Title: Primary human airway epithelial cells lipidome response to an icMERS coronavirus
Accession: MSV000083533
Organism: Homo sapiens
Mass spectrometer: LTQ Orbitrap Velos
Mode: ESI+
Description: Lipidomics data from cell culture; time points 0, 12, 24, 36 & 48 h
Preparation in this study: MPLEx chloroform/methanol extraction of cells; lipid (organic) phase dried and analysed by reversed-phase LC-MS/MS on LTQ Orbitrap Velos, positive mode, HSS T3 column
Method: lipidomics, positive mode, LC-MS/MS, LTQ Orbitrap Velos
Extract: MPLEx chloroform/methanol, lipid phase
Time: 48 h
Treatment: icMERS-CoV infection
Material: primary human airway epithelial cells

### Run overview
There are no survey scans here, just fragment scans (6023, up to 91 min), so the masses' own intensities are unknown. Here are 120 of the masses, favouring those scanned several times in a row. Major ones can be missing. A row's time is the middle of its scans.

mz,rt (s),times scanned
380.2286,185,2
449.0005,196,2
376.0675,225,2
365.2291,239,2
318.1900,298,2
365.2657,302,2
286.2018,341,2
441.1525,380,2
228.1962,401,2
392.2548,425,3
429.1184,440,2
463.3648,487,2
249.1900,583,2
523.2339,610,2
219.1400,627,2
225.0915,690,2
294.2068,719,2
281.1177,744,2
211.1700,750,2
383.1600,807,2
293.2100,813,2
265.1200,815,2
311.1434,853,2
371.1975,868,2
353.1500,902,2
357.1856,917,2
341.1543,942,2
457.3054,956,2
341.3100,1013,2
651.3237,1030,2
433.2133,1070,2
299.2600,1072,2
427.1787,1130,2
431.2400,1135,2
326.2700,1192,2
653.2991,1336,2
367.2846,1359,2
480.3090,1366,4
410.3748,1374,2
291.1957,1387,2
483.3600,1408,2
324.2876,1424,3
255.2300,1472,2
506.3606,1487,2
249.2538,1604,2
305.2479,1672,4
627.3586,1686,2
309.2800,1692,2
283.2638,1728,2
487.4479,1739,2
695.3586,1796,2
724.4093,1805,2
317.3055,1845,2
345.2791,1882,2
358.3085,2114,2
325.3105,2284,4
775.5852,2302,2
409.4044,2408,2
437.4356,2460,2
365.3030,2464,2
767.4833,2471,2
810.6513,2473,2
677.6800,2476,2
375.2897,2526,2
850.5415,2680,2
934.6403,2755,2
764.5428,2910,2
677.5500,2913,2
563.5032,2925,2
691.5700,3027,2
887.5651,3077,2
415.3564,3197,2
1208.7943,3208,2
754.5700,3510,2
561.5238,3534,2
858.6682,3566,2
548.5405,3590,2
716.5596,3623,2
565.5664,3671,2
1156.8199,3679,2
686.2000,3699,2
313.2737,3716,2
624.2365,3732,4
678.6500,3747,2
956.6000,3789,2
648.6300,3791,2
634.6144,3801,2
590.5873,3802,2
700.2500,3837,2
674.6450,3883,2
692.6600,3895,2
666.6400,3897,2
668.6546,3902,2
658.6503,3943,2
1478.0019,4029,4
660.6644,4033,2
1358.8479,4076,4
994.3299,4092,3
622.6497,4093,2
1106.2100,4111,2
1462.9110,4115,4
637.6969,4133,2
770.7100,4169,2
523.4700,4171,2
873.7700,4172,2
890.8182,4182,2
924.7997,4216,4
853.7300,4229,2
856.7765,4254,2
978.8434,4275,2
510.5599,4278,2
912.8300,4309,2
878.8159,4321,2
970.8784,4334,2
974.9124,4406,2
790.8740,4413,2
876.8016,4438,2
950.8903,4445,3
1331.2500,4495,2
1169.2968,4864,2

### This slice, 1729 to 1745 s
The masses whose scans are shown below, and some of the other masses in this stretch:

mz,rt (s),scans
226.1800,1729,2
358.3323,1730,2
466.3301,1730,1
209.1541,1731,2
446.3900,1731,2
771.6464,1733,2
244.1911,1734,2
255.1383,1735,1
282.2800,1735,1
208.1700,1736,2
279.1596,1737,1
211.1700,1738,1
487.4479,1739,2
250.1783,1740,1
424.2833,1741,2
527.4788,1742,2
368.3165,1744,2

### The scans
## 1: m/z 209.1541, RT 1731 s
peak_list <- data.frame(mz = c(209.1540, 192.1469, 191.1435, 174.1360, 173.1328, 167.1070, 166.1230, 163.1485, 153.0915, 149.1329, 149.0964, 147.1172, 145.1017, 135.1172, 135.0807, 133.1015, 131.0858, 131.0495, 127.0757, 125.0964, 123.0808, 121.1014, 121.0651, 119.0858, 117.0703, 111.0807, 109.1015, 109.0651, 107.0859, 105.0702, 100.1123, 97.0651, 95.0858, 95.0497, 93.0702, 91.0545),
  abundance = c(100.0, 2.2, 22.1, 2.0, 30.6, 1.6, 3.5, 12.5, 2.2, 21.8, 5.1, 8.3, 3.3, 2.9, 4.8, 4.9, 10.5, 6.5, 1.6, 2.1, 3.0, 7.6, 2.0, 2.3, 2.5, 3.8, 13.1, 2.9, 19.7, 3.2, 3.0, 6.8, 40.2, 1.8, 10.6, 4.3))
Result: Ion formula C13H21O2+; adduct and structure open. Estimated probability 1.00.
Assigned peaks: m/z 209.1540 precursor | m/z 191.1435 C13H19O+ (H2O lost) | m/z 173.1328 C13H17+ (2 H2O lost) | m/z 167.1070 C10H15O2+ (C3H6 lost) | m/z 163.1485 C12H19+ (CH2O2 lost) | m/z 153.0915 C9H13O2+ (C4H8 lost) | m/z 149.1329 C11H17+ (C2H4O2 lost) | m/z 149.0964 C10H13O+ (C3H8O lost) | m/z 147.1172 C11H15+ (C2H6O2 lost) | m/z 145.1017 C11H13+ | m/z 135.1172 C10H15+ (C3H6O2 lost) | m/z 135.0807 C9H11O+ (C4H10O lost) | m/z 133.1015 C10H13+ (C3H8O2 lost) | m/z 131.0858 C10H11+ | m/z 127.0757 C7H11O2+ (C6H10 lost) | m/z 125.0964 C8H13O+ (C5H8O lost) | m/z 123.0808 C8H11O+ (C5H10O lost) | m/z 121.1014 C9H13+ (C4H8O2 lost) | m/z 121.0651 C8H9O+ (C5H12O lost) | m/z 119.0858 C9H11+ (C4H10O2 lost) | m/z 111.0807 C7H11O+ (C6H10O lost) | m/z 109.1015 C8H13+ (C5H8O2 lost) | m/z 109.0651 C7H9O+ (C6H12O lost) | m/z 107.0859 C8H11+ (C5H10O2 lost) | m/z 105.0702 C8H9+ (C5H12O2 lost) | m/z 97.0651 C6H9O+ (C7H12O lost) | m/z 95.0858 C7H11+ (C6H10O2 lost) | m/z 95.0497 C6H7O+ (C7H14O lost) | m/z 93.0702 C7H9+ (C6H12O2 lost) | m/z 91.0545 C7H7+ (C6H14O2 lost)

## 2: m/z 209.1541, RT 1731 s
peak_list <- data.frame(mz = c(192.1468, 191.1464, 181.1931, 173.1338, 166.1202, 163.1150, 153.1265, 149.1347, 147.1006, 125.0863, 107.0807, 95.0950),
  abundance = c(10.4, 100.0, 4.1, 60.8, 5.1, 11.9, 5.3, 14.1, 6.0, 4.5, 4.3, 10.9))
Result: Tentative composition C13H21O2+.

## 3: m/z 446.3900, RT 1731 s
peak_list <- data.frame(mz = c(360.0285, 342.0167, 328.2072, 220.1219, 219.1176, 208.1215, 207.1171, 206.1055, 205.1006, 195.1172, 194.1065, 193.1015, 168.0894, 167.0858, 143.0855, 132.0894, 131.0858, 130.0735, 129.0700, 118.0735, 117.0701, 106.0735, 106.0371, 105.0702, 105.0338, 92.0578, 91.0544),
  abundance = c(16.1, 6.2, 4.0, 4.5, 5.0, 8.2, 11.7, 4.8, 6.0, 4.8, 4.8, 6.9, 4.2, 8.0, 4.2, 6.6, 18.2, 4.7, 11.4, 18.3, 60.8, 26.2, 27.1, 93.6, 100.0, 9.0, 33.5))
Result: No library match. Formula: undetermined. Small ions: 131.0858 C10H11+, 129.0700 C10H9+, 117.0701 C9H9+, 105.0702 C8H9+, 91.0544 C7H7+.

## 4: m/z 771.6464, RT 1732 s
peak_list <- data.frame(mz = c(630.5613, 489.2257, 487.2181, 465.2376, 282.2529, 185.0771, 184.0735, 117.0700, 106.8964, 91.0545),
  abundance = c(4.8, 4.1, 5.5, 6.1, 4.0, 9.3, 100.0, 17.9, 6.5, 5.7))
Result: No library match. Formula: undetermined. Small ions: 117.0700 C9H9+, 91.0545 C7H7+.

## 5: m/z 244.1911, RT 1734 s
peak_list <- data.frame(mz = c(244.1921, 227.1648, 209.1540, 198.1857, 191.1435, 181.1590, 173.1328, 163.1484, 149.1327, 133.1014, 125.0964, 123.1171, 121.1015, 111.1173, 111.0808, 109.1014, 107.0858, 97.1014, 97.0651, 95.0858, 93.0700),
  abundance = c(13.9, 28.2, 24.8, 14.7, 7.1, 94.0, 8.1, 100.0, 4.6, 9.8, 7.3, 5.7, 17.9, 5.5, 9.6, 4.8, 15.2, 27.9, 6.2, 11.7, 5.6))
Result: Ion formula C13H26NO3+; adduct and structure open. Estimated probability 1.00.
Assigned peaks: m/z 244.1921 precursor | m/z 227.1648 C13H23O3+ (NH3 lost) | m/z 209.1540 C13H21O2+ (H2O + NH3 lost) | m/z 198.1857 C12H24NO+ (CH2O2 lost) | m/z 191.1435 C13H19O+ (2 H2O + NH3 lost) | m/z 181.1590 C12H21O+ (CH5NO2 lost) | m/z 173.1328 C13H17+ | m/z 163.1484 C12H19+ | m/z 149.1327 C11H17+ | m/z 133.1014 C10H13+ | m/z 125.0964 C8H13O+ (C5H13NO2 lost) | m/z 123.1171 C9H15+ (C4H11NO3 lost) | m/z 121.1015 C9H13+ | m/z 111.1173 C8H15+ (C5H11NO3 lost) | m/z 111.0808 C7H11O+ (C6H15NO2 lost) | m/z 109.1014 C8H13+ (C5H13NO3 lost) | m/z 107.0858 C8H11+ | m/z 97.1014 C7H13+ (C6H13NO3 lost) | m/z 97.0651 C6H9O+ (C7H17NO2 lost) | m/z 95.0858 C7H11+ (C6H15NO3 lost) | m/z 93.0700 C7H9+

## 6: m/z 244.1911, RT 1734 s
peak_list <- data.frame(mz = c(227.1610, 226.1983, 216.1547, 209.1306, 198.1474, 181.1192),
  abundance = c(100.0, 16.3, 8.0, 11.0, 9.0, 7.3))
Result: Tentative composition C13H26NO3+. A better scan would help confirm this.

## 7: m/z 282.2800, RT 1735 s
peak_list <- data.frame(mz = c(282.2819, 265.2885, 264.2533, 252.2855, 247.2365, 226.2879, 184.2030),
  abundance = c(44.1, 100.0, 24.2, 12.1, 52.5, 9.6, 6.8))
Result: Tentative composition C18H36NO+. A better scan would help confirm this. Much of the strong signal is not assigned to this ion.

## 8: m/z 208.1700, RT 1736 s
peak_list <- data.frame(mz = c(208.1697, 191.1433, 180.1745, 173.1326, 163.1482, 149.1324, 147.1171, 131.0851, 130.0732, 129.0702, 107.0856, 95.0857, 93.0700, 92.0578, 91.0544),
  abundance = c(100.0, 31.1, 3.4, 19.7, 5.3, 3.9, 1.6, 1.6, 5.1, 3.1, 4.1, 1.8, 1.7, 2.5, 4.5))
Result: Ion formula C13H22NO+; adduct and structure open. Estimated probability 0.99.
Assigned peaks: m/z 208.1697 precursor | m/z 191.1433 C13H19O+ (NH3 lost) | m/z 180.1745 C12H22N+ (CO lost) | m/z 173.1326 C13H17+ (H2O + NH3 lost) | m/z 163.1482 C12H19+ (CH3NO lost) | m/z 149.1324 C11H17+ (C2H5NO lost) | m/z 147.1171 C11H15+ (C2H7NO lost) | m/z 131.0851 C10H11+ | m/z 107.0856 C8H11+ (C5H11NO lost) | m/z 95.0857 C7H11+ (C6H11NO lost) | m/z 93.0700 C7H9+ (C6H13NO lost) | m/z 91.0544 C7H7+ (C6H15NO lost)

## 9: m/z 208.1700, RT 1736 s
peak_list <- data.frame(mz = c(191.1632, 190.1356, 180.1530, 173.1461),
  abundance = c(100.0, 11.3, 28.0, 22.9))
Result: Ion formula C13H22NO+; adduct and structure open. A better scan would help confirm this. Much of the strong signal is not assigned to this ion.

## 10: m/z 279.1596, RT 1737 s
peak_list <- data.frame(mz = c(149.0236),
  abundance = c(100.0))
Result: Likely formula C16H22O4 ([M+H]+, ion C16H23O4+). Estimated probability 0.99.
Assigned peaks: m/z 149.0236 C8H5O3+ (C8H18O lost)

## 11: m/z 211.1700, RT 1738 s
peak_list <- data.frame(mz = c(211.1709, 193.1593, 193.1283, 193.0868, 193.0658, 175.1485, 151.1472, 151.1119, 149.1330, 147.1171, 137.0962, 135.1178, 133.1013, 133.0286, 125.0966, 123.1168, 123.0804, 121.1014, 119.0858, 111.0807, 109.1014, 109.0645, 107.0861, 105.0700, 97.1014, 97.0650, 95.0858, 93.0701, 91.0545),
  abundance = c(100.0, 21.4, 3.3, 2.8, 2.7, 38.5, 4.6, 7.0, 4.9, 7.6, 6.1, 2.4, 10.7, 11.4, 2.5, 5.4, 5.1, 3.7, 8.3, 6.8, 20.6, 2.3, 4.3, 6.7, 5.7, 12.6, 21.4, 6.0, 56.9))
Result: Likely formula C13H22O2 ([M+H]+, ion C13H23O2+). Estimated probability 0.75.
Assigned peaks: m/z 211.1709 precursor | m/z 193.1593 C13H21O+ (H2O lost) | m/z 175.1485 C13H19+ (2 H2O lost) | m/z 151.1119 C10H15O+ (C3H8O lost) | m/z 149.1330 C11H17+ (C2H6O2 lost) | m/z 147.1171 C11H15+ | m/z 137.0962 C9H13O+ (C4H10O lost) | m/z 135.1178 C10H15+ (C3H8O2 lost) | m/z 133.1013 C10H13+ | m/z 125.0966 C8H13O+ (C5H10O lost) | m/z 123.1168 C9H15+ (C4H8O2 lost) | m/z 123.0804 C8H11O+ (C5H12O lost) | m/z 121.1014 C9H13+ (C4H10O2 lost) | m/z 111.0807 C7H11O+ (C6H12O lost) | m/z 109.1014 C8H13+ (C5H10O2 lost) | m/z 109.0645 C7H9O+ (C6H14O lost) | m/z 107.0861 C8H11+ (C5H12O2 lost) | m/z 105.0700 C8H9+ | m/z 97.1014 C7H13+ (C6H10O2 lost) | m/z 97.0650 C6H9O+ (C7H14O lost) | m/z 95.0858 C7H11+ (C6H12O2 lost) | m/z 93.0701 C7H9+ (C6H14O2 lost) | m/z 91.0545 C7H7+

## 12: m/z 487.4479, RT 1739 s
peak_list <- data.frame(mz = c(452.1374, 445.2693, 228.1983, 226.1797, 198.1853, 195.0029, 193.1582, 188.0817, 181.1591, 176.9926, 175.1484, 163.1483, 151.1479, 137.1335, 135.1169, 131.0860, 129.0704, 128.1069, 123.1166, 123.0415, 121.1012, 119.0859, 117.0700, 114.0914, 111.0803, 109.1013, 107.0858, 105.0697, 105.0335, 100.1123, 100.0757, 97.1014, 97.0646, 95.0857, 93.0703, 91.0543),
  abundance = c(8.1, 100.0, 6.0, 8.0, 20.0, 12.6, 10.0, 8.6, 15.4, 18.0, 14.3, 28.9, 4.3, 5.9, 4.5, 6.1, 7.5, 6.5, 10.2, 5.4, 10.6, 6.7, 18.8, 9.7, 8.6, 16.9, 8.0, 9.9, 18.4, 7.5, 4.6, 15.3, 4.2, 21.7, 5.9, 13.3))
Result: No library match. Formula: undetermined. Small ions: 163.1483 C12H19+, 137.1335 C10H17+, 131.0860 C10H11+, 129.0704 C10H9+, 123.1166 C9H15+, 121.1012 C9H13+, 119.0859 C9H11+, 117.0700 C9H9+, 109.1013 C8H13+, 107.0858 C8H11+, 105.0697 C8H9+, 100.1123 C6H14N+, 97.1014 C7H13+, 95.0857 C7H11+, 93.0703 C7H9+, 91.0543 C7H7+.

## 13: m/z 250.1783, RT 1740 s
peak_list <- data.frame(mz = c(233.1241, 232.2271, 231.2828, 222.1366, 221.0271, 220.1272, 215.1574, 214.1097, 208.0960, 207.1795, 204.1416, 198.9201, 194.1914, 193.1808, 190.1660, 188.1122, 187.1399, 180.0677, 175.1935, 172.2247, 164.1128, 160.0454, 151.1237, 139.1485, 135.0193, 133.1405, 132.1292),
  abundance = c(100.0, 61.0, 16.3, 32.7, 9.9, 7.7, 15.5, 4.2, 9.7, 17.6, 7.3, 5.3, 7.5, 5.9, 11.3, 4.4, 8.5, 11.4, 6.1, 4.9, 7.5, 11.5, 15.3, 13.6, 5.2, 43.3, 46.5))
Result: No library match. Formula: undetermined. Small ions: 139.1485 C10H19+.

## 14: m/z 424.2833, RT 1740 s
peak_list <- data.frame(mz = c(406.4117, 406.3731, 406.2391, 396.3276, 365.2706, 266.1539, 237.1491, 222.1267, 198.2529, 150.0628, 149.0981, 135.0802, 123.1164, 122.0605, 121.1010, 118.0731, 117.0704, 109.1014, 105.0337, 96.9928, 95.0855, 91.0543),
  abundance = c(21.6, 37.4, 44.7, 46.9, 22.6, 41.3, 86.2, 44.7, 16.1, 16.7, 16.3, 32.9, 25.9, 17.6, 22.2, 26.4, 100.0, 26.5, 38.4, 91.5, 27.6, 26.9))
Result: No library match. Ranked ion formulas (unconfirmed): C27H38NO3+, score 0.26. Small ions: 123.1164 C9H15+, 122.0605 C7H8NO+, 121.1010 C9H13+, 117.0704 C9H9+, 109.1014 C8H13+, 95.0855 C7H11+, 91.0543 C7H7+.

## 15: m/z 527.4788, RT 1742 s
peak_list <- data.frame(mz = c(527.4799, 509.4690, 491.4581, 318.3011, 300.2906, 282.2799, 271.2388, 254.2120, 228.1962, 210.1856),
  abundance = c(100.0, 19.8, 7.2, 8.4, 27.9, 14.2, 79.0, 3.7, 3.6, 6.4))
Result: Likely formula C31H62N2O4 ([M+H]+, ion C31H63N2O4+). Estimated probability 0.76.
Assigned peaks: m/z 527.4799 precursor | m/z 509.4690 C31H61N2O3+ (H2O lost) | m/z 491.4581 C31H59N2O2+ (2 H2O lost) | m/z 318.3011 C18H40NO3+ | m/z 300.2906 C18H38NO2+ | m/z 282.2799 C18H36NO+ | m/z 271.2388 C15H31N2O2+ | m/z 254.2120 C15H28NO2+ | m/z 228.1962 C13H26NO2+ | m/z 210.1856 C13H24NO+

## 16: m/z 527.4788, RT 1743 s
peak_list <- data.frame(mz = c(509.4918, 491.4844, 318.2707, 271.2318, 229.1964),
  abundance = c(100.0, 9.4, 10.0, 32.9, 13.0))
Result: Ion formula C31H63N2O4+; adduct and structure open. A better scan would help confirm this. Much of the strong signal is not assigned to this ion.

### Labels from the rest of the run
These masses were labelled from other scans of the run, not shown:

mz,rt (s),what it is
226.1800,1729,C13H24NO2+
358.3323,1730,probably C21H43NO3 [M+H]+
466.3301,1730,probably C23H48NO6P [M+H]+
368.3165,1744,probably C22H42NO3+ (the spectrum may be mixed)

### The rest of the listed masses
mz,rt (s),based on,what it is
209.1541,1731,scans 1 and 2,C13H21O2+
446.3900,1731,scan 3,unassigned
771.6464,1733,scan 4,unassigned
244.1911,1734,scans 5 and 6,C13H26NO3+
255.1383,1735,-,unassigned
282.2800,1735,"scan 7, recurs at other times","tentatively C18H36NO+ (the spectrum may be mixed) (perhaps background, or a peak's tail)"
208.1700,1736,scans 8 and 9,C13H22NO+
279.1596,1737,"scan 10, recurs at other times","probably C16H22O4 [M+H]+ (perhaps background, or a peak's tail)"
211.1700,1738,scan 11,probably C13H22O2 [M+H]+
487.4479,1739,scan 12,unassigned
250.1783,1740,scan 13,unassigned
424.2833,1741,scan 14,unassigned
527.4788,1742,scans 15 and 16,probably C31H62N2O4 [M+H]+